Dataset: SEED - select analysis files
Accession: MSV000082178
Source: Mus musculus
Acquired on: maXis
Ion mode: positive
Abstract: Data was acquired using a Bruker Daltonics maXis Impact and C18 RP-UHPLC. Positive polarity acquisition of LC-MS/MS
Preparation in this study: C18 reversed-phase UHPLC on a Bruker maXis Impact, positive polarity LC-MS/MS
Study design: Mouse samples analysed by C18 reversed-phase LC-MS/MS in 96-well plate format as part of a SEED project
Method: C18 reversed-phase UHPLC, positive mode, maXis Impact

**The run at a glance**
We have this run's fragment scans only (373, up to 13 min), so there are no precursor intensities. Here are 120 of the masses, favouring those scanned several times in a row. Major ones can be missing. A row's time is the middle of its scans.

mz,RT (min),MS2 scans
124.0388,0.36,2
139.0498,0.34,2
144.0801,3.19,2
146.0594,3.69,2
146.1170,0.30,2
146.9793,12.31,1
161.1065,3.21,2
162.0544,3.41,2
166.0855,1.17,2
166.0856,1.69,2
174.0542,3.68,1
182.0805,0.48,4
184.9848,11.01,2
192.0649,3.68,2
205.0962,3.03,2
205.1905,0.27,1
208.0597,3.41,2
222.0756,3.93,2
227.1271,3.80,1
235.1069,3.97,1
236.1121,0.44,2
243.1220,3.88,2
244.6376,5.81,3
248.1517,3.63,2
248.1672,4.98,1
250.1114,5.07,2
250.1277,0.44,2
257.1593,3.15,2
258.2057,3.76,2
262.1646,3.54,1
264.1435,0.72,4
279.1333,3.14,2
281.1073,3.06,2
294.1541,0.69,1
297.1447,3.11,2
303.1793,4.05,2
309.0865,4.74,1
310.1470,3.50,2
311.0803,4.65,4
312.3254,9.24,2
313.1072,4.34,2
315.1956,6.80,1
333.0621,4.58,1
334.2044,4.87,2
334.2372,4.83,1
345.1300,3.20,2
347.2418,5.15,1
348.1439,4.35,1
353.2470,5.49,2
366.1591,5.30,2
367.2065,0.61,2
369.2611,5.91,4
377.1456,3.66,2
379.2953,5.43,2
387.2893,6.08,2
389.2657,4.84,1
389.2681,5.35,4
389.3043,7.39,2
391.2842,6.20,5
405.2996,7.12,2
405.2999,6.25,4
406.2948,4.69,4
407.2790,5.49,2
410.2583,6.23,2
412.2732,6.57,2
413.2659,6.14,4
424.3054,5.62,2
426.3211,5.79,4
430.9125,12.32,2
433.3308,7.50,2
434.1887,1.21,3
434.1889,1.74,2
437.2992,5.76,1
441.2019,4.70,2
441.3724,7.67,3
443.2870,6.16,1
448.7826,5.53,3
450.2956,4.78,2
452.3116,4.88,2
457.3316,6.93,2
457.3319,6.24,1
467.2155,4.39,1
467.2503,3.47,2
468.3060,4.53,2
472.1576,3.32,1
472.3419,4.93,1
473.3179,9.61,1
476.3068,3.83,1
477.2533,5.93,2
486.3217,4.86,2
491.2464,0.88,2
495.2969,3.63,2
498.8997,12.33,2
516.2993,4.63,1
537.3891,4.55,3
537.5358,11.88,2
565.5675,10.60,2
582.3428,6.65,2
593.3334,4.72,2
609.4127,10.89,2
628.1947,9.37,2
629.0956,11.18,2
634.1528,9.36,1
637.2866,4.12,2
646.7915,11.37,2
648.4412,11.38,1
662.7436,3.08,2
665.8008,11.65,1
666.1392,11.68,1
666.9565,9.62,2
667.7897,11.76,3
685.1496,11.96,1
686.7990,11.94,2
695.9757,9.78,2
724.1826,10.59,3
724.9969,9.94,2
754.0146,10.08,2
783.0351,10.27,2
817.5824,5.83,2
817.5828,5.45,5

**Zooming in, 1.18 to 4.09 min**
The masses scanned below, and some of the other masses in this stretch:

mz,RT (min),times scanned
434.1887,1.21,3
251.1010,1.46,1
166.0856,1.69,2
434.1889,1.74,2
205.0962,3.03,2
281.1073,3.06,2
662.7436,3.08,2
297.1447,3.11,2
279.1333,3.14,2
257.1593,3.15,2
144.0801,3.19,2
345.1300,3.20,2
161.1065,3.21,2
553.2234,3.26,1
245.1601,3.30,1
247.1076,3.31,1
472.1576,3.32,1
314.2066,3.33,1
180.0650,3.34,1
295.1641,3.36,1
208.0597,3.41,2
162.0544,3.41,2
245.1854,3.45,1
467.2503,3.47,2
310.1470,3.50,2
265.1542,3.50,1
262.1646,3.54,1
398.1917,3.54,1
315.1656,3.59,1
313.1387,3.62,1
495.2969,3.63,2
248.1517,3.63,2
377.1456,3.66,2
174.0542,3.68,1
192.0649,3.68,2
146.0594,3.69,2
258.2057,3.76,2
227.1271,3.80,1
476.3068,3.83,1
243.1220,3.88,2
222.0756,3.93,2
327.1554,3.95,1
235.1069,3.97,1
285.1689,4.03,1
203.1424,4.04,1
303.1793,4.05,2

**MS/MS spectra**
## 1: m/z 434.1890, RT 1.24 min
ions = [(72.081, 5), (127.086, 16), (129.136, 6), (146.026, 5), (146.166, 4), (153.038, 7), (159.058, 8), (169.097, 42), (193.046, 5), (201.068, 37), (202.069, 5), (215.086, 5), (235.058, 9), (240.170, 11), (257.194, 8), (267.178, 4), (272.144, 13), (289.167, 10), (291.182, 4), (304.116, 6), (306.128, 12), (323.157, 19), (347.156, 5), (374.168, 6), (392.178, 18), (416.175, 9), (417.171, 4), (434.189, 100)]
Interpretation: Losses from the precursor: C2H2O to 392.178, C2H4O2 to 374.168. C17H32N5O4S2+; most likely C17H31N5O4S2 as [M+H]+. No structure assigned. Estimated probability 0.83.

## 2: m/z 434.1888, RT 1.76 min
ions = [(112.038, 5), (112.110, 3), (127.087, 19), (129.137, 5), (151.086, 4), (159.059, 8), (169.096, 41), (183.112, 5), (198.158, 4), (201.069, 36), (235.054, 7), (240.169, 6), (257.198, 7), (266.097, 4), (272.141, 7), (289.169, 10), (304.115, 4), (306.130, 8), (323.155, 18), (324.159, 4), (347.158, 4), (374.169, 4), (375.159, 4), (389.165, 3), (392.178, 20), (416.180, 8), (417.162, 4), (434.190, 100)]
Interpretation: Losses from the precursor: H2O to 416.180, C2H2O to 392.178. C17H32N5O4S2+; most likely C17H31N5O4S2 as [M+H]+. No structure assigned. A better scan would help confirm this. Estimated probability 0.81.

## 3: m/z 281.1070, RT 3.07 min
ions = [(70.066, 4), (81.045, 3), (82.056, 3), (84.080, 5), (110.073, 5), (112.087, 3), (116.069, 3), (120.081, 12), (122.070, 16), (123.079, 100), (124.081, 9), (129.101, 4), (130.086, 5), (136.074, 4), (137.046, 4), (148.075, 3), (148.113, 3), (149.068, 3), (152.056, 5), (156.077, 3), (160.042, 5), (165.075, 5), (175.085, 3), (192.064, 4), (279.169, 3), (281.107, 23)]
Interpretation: By mass alone: 120.081 C8H10N+, 84.080 C5H10N+.

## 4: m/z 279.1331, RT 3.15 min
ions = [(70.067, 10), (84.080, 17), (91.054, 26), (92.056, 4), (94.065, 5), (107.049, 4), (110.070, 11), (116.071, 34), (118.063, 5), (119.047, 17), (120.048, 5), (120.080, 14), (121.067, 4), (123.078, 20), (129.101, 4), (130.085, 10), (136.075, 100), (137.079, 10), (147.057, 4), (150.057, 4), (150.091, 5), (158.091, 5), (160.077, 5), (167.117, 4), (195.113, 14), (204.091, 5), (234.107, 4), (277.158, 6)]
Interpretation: Fragment formulas: 136.075 C8H10NO+, 116.071 C5H10NO2+, 91.054 C7H7+, 84.080 C5H10N+. Likely tyrosyl-proline, NC(Cc1ccc(O)cc1)C(=O)N1CCCC1C(=O)O or a close isomer (C14H18N2O4, [M+H]+). Estimated probability 0.82. Likely class: Carboxylic acids and derivatives.

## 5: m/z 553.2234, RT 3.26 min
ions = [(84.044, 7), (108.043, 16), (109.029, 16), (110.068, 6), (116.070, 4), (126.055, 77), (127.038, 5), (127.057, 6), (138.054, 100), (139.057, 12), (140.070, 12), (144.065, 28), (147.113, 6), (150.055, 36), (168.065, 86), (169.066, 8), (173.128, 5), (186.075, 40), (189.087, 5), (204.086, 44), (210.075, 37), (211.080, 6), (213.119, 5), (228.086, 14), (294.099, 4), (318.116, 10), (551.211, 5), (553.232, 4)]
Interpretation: C22H37N2O14+; most likely C22H36N2O14 as [M+H]+. No structure assigned. Estimated probability 0.79.
Possible structures for C22H36N2O14 [M+H]+ (probability):
COC(=O)C(C)OC1C(NC(C)=O)C(O)OC(COC(C)=O)C1OC1OC(CO)C(O)C(O)C1NC(C)=O (in silico) 15%
other 85%

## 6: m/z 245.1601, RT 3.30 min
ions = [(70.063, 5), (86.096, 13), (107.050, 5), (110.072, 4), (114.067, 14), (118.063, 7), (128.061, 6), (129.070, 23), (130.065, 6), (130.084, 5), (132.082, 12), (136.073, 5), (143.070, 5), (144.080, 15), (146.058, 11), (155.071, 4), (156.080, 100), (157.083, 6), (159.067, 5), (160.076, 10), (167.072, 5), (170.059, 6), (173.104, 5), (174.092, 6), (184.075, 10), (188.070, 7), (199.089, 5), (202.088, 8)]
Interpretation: Composition C10H21N4O3+; not identified further. A better scan would help confirm this. Some main peaks are unassigned, so the spectrum may be mixed.

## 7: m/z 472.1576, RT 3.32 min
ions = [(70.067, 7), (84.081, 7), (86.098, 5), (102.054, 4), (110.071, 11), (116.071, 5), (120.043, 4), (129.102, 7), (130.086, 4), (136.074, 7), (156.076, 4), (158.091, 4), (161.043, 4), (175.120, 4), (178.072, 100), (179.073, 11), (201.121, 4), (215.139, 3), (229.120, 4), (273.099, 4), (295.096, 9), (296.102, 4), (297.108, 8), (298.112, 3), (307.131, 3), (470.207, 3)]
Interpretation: Fragments: 136.074 C8H10NO+, 110.071 C5H8N3+. Ion formula probably C20H22N7O7+. Estimated probability 0.58.
Possible structures for C20H21N7O7 [M+H]+ (probability):
10-Formyldihydrofolate, Nc1nc2c(c(=O)[nH]1)N=C(CN(C=O)c1ccc(C(=O)NC(CCC(=O)O)C(=O)O)cc1)CN2 47%
other 53%

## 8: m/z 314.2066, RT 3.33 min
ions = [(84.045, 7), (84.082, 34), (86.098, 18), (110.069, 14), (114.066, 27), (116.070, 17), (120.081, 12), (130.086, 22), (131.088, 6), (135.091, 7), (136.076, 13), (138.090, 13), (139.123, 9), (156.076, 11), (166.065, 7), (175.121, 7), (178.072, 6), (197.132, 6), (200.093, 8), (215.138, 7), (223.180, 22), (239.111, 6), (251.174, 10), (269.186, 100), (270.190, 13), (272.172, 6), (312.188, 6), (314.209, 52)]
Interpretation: Losses from the precursor: CH3NO to 269.186. C15H28N3O4+; most likely C15H27N3O4 as [M+H]+. No structure assigned. Estimated probability 0.73.

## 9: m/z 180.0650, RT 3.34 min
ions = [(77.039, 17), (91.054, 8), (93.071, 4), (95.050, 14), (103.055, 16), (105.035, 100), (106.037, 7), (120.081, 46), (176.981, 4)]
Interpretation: [M+H]+ of C9H9NO3, probably Hippuric acid, O=C(O)CNC(=O)c1ccccc1.

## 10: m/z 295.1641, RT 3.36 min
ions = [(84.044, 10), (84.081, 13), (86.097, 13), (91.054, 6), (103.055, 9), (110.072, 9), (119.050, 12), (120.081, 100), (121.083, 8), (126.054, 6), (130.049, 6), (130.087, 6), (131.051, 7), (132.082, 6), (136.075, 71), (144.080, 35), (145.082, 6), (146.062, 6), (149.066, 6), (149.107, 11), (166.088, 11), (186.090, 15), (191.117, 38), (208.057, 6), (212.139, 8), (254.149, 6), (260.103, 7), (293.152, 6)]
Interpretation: Losses from the precursor: C6H10O4 to 149.107. Fragments: 191.117 C11H15N2O+, 144.080 C10H10N+, 136.075 C8H10NO+, 120.081 C8H10N+. Likely H-Tyr-Leu-OH, CC(C)CC(NC(=O)C(N)Cc1ccc(O)cc1)C(=O)O or a close isomer (C15H22N2O4, [M+H]+). Estimated probability 0.76.

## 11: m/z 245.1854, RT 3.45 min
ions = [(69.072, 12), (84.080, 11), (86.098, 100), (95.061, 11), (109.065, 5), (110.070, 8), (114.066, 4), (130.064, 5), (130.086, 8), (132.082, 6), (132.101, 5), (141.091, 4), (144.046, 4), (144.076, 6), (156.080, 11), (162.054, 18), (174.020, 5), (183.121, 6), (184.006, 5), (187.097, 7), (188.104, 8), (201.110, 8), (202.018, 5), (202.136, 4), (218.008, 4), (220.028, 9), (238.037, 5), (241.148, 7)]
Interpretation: C12H25N2O3+; most likely C12H24N2O3 as [M+H]+. No structure assigned.

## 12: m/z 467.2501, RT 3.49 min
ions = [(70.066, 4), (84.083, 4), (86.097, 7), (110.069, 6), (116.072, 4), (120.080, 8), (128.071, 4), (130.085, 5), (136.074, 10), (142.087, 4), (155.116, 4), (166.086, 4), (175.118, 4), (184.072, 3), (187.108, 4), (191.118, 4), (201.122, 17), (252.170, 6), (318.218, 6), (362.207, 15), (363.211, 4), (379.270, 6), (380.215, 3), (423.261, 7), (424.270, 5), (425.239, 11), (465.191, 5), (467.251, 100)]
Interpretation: Losses from the precursor: C2H2O to 425.239, CO2 to 423.261. By mass alone: 142.087 C7H12NO2+, 120.080 C8H10N+, 86.097 C5H12N+, 70.066 C4H8N+.

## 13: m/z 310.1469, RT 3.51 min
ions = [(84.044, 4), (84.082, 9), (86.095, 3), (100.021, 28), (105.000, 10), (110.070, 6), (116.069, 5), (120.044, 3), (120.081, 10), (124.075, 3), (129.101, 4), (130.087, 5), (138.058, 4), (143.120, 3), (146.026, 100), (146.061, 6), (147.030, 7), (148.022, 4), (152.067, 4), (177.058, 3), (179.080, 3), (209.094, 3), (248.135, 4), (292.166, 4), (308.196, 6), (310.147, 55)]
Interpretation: By mass alone: 120.081 C8H10N+. Ranked ion formulas (unconfirmed): C16H24NO3S+, score 0.54. Top candidate: [M+H]+ of C16H23NO3S.

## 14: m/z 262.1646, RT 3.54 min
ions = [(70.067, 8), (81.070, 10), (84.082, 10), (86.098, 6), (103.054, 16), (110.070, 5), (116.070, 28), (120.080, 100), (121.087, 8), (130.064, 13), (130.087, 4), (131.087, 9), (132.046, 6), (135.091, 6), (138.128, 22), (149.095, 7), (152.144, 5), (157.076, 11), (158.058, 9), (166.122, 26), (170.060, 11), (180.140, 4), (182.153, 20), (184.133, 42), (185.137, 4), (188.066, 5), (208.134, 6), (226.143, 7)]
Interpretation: C12H24NO5+; most likely C12H23NO5 as [M+H]+. No structure assigned. Estimated probability 0.88.

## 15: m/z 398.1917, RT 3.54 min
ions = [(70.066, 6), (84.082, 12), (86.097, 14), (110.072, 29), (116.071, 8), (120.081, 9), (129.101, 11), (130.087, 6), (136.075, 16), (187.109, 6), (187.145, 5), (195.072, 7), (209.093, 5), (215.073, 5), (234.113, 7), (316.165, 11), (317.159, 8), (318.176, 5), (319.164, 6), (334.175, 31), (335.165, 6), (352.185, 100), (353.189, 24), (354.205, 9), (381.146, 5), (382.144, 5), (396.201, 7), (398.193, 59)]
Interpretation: Losses from the precursor: CH2O2 to 352.185, CH2O2 + H2O to 334.175. Ranked ion formulas (unconfirmed): C18H28N3O7+, score 0.51. Top candidate: [M+H]+ of C18H27N3O7. Assuming C18H28N3O7+: peaks explained: 352.185 C17H26N3O5+, 334.175 C17H24N3O4+, 136.075 C8H10NO+, 129.101 C6H13N2O+, 110.072 C5H8N3+, 86.097 C5H12N+.

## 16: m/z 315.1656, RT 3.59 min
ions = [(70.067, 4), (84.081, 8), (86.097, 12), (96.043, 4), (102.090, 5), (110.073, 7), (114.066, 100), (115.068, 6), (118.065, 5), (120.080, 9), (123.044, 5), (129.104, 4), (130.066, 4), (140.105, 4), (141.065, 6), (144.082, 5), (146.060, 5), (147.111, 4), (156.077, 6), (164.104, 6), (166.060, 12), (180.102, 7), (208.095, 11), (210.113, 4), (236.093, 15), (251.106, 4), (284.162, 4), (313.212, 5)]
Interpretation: Ranked ion formulas (unconfirmed): C13H23N4O5+, score 0.77. Top candidate: [M+H]+ of C13H22N4O5. Assuming C13H23N4O5+: fragment formulas: 236.093 C12H14NO4+, 114.066 C4H8N3O+, 86.097 C5H12N+.

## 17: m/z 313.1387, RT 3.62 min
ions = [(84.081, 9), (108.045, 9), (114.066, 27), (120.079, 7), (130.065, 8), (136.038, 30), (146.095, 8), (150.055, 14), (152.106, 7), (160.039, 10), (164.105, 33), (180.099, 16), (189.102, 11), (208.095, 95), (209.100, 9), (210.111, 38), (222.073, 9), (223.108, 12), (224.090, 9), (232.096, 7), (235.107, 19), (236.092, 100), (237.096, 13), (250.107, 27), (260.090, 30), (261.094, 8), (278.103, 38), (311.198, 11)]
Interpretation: C14H21N2O6+; most likely C14H20N2O6 as [M+H]+. No structure assigned. Estimated probability 0.74.

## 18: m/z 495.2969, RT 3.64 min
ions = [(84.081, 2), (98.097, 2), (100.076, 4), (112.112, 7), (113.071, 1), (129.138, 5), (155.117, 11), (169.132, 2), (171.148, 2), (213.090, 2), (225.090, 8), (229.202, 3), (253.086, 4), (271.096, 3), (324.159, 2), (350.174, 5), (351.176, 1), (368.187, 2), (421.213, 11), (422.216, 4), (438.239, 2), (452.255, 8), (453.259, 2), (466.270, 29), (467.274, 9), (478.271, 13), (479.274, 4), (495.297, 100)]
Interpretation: Losses from the precursor: NH3 to 478.271. C28H39N4O4+; most likely C28H38N4O4 as [M+H]+. No structure assigned. Estimated probability 0.77.
Possible structures for C28H38N4O4 [M+H]+ (probability):
O=C1CC2NCCCNCCCCN(CCCN1)C(=O)CCc1ccc(O)c(c1)Oc1ccc2cc1 (in silico) 17%
other 83%

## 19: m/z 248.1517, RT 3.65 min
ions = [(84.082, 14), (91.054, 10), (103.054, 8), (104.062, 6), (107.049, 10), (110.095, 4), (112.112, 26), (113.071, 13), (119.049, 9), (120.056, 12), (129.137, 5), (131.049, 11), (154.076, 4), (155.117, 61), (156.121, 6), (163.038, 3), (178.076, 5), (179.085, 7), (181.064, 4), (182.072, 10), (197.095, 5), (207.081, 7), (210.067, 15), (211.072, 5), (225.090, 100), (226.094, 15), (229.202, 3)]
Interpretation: By mass alone: 129.137 C7H17N2+, 113.071 C5H9N2O+, 112.112 C7H14N+, 84.082 C5H10N+.

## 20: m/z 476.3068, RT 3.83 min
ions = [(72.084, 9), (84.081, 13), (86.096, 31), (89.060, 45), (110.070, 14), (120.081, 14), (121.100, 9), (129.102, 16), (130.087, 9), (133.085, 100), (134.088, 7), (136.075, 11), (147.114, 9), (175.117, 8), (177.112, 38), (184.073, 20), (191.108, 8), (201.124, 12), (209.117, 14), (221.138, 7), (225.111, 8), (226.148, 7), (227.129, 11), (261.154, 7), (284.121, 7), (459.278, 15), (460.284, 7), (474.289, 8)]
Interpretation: Losses from the precursor: NH3 to 459.278. Ion formula probably C20H46NO11+. Estimated probability 0.76.

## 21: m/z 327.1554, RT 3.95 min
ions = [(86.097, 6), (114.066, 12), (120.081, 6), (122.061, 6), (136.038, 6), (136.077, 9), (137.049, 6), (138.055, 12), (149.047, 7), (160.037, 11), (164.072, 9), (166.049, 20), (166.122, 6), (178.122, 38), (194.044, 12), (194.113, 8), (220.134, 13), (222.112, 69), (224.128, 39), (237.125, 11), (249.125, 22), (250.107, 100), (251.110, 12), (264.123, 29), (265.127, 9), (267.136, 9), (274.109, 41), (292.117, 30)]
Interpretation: Losses from the precursor: H2O + NH3 to 292.117. C15H23N2O6+; most likely C15H22N2O6 as [M+H]+. No structure assigned. Estimated probability 0.73.

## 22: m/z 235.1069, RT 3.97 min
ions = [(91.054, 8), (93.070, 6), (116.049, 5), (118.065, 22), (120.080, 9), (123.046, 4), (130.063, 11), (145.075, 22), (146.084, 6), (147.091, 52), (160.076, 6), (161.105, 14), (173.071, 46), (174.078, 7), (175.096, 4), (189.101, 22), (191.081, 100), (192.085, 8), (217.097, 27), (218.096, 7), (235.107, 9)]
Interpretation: Losses from the precursor: H2O to 217.097, CH2O2 to 189.101, C2H2O3 to 161.105. Tentatively 4-(2-hydroxyethyl)-6,7-dimethyl-1H-quinoxaline-2,3-dione, Cc1cc2[nH]c(=O)c(=O)n(CCO)c2cc1C (C12H14N2O3, [M+H]+). Estimated probability 0.58.
Possible structures for C12H14N2O3 [M+H]+ (probability):
4-(2-hydroxyethyl)-6,7-dimethyl-1H-quinoxaline-2,3-dione, Cc1cc2[nH]c(=O)c(=O)n(CCO)c2cc1C 58%
other 42%

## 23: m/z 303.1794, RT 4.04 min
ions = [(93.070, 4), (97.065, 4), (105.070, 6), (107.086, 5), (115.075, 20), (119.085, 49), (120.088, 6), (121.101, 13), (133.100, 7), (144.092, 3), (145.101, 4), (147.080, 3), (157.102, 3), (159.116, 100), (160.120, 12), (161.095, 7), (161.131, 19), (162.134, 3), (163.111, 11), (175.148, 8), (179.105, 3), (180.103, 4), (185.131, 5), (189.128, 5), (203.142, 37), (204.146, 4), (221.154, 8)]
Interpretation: Fragment formulas: 159.116 C12H15+, 119.085 C9H11+. C15H27O6+; most likely C15H26O6 as [M+H]+. No structure assigned. Estimated probability 0.70.

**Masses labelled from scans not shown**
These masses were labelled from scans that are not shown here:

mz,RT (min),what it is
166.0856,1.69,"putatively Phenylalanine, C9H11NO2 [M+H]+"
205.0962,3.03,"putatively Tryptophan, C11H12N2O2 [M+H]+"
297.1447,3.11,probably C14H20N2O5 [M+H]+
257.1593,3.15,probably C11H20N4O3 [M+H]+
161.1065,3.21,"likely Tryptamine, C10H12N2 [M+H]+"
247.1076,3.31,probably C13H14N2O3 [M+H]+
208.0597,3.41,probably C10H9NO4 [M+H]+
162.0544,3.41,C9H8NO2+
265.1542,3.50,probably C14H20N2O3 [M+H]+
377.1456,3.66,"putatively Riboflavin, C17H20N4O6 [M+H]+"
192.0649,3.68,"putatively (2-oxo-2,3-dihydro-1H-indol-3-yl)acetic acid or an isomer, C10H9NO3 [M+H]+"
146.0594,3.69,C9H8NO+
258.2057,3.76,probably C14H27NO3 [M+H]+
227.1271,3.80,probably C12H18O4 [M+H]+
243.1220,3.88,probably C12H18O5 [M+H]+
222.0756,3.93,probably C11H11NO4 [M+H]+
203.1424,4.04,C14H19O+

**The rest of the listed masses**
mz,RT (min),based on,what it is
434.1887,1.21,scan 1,probably C17H31N5O4S2 [M+H]+
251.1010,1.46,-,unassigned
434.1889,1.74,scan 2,probably C17H31N5O4S2 [M+H]+
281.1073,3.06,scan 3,unassigned
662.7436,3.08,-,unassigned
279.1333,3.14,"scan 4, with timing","likely tyrosyl-proline or an isomer, C14H18N2O4 [M+H]+, though it may just be [M+H-H2O]+ of the molecule that gives 297.1447 (C14H20N2O5)"
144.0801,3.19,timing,probably [M+H-NH3]+ of the molecule that gives 161.1065 (likely Tryptamine)
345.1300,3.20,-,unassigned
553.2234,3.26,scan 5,probably C22H36N2O14 [M+H]+
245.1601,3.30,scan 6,probably C10H21N4O3+ (the spectrum may be mixed)
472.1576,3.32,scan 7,tentatively C20H22N7O7+
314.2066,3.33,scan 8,probably C15H27N3O4 [M+H]+
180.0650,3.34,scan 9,"likely Hippuric acid, C9H9NO3 [M+H]+"
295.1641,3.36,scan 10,"likely H-Tyr-Leu-OH or an isomer, C15H22N2O4 [M+H]+"
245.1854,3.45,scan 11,probably C12H24N2O3 [M+H]+
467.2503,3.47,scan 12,unassigned
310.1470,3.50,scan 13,unassigned
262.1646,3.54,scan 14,probably C12H23NO5 [M+H]+
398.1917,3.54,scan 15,unassigned
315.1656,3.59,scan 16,unassigned
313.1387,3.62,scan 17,probably C14H20N2O6 [M+H]+
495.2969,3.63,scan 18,probably C28H38N4O4 [M+H]+
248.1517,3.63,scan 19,unassigned
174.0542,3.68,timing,"probably [M+H-H2O]+ of the molecule that gives 192.0649 (putatively (2-oxo-2,3-dihydro-1H-indol-3-yl)acetic acid or an isomer)"
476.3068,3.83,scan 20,tentatively C20H46NO11+
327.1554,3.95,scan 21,probably C15H22N2O6 [M+H]+
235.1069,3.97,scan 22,"tentatively 4-(2-hydroxyethyl)-6,7-dimethyl-1H-quinoxaline-2,3-dione, C12H14N2O3 [M+H]+"
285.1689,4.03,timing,probably [M+H-H2O]+ of the molecule that gives 303.1793 (C15H26O6)
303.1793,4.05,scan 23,probably C15H26O6 [M+H]+

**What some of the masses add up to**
- At 3.21 min, 2 masses probably come from one molecule, likely Tryptamine (C10H12N2): 161.1065 [M+H]+ and 144.0801 [M+H-NH3]+.
- At 3.68 min, 2 masses probably come from one molecule, putatively (2-oxo-2,3-dihydro-1H-indol-3-yl)acetic acid or an isomer (C10H9NO3): 192.0649 [M+H]+ and 174.0542 [M+H-H2O]+.
- At 4.05 min, 2 masses probably come from one molecule, C15H26O6: 303.1793 [M+H]+ and 285.1689 [M+H-H2O]+.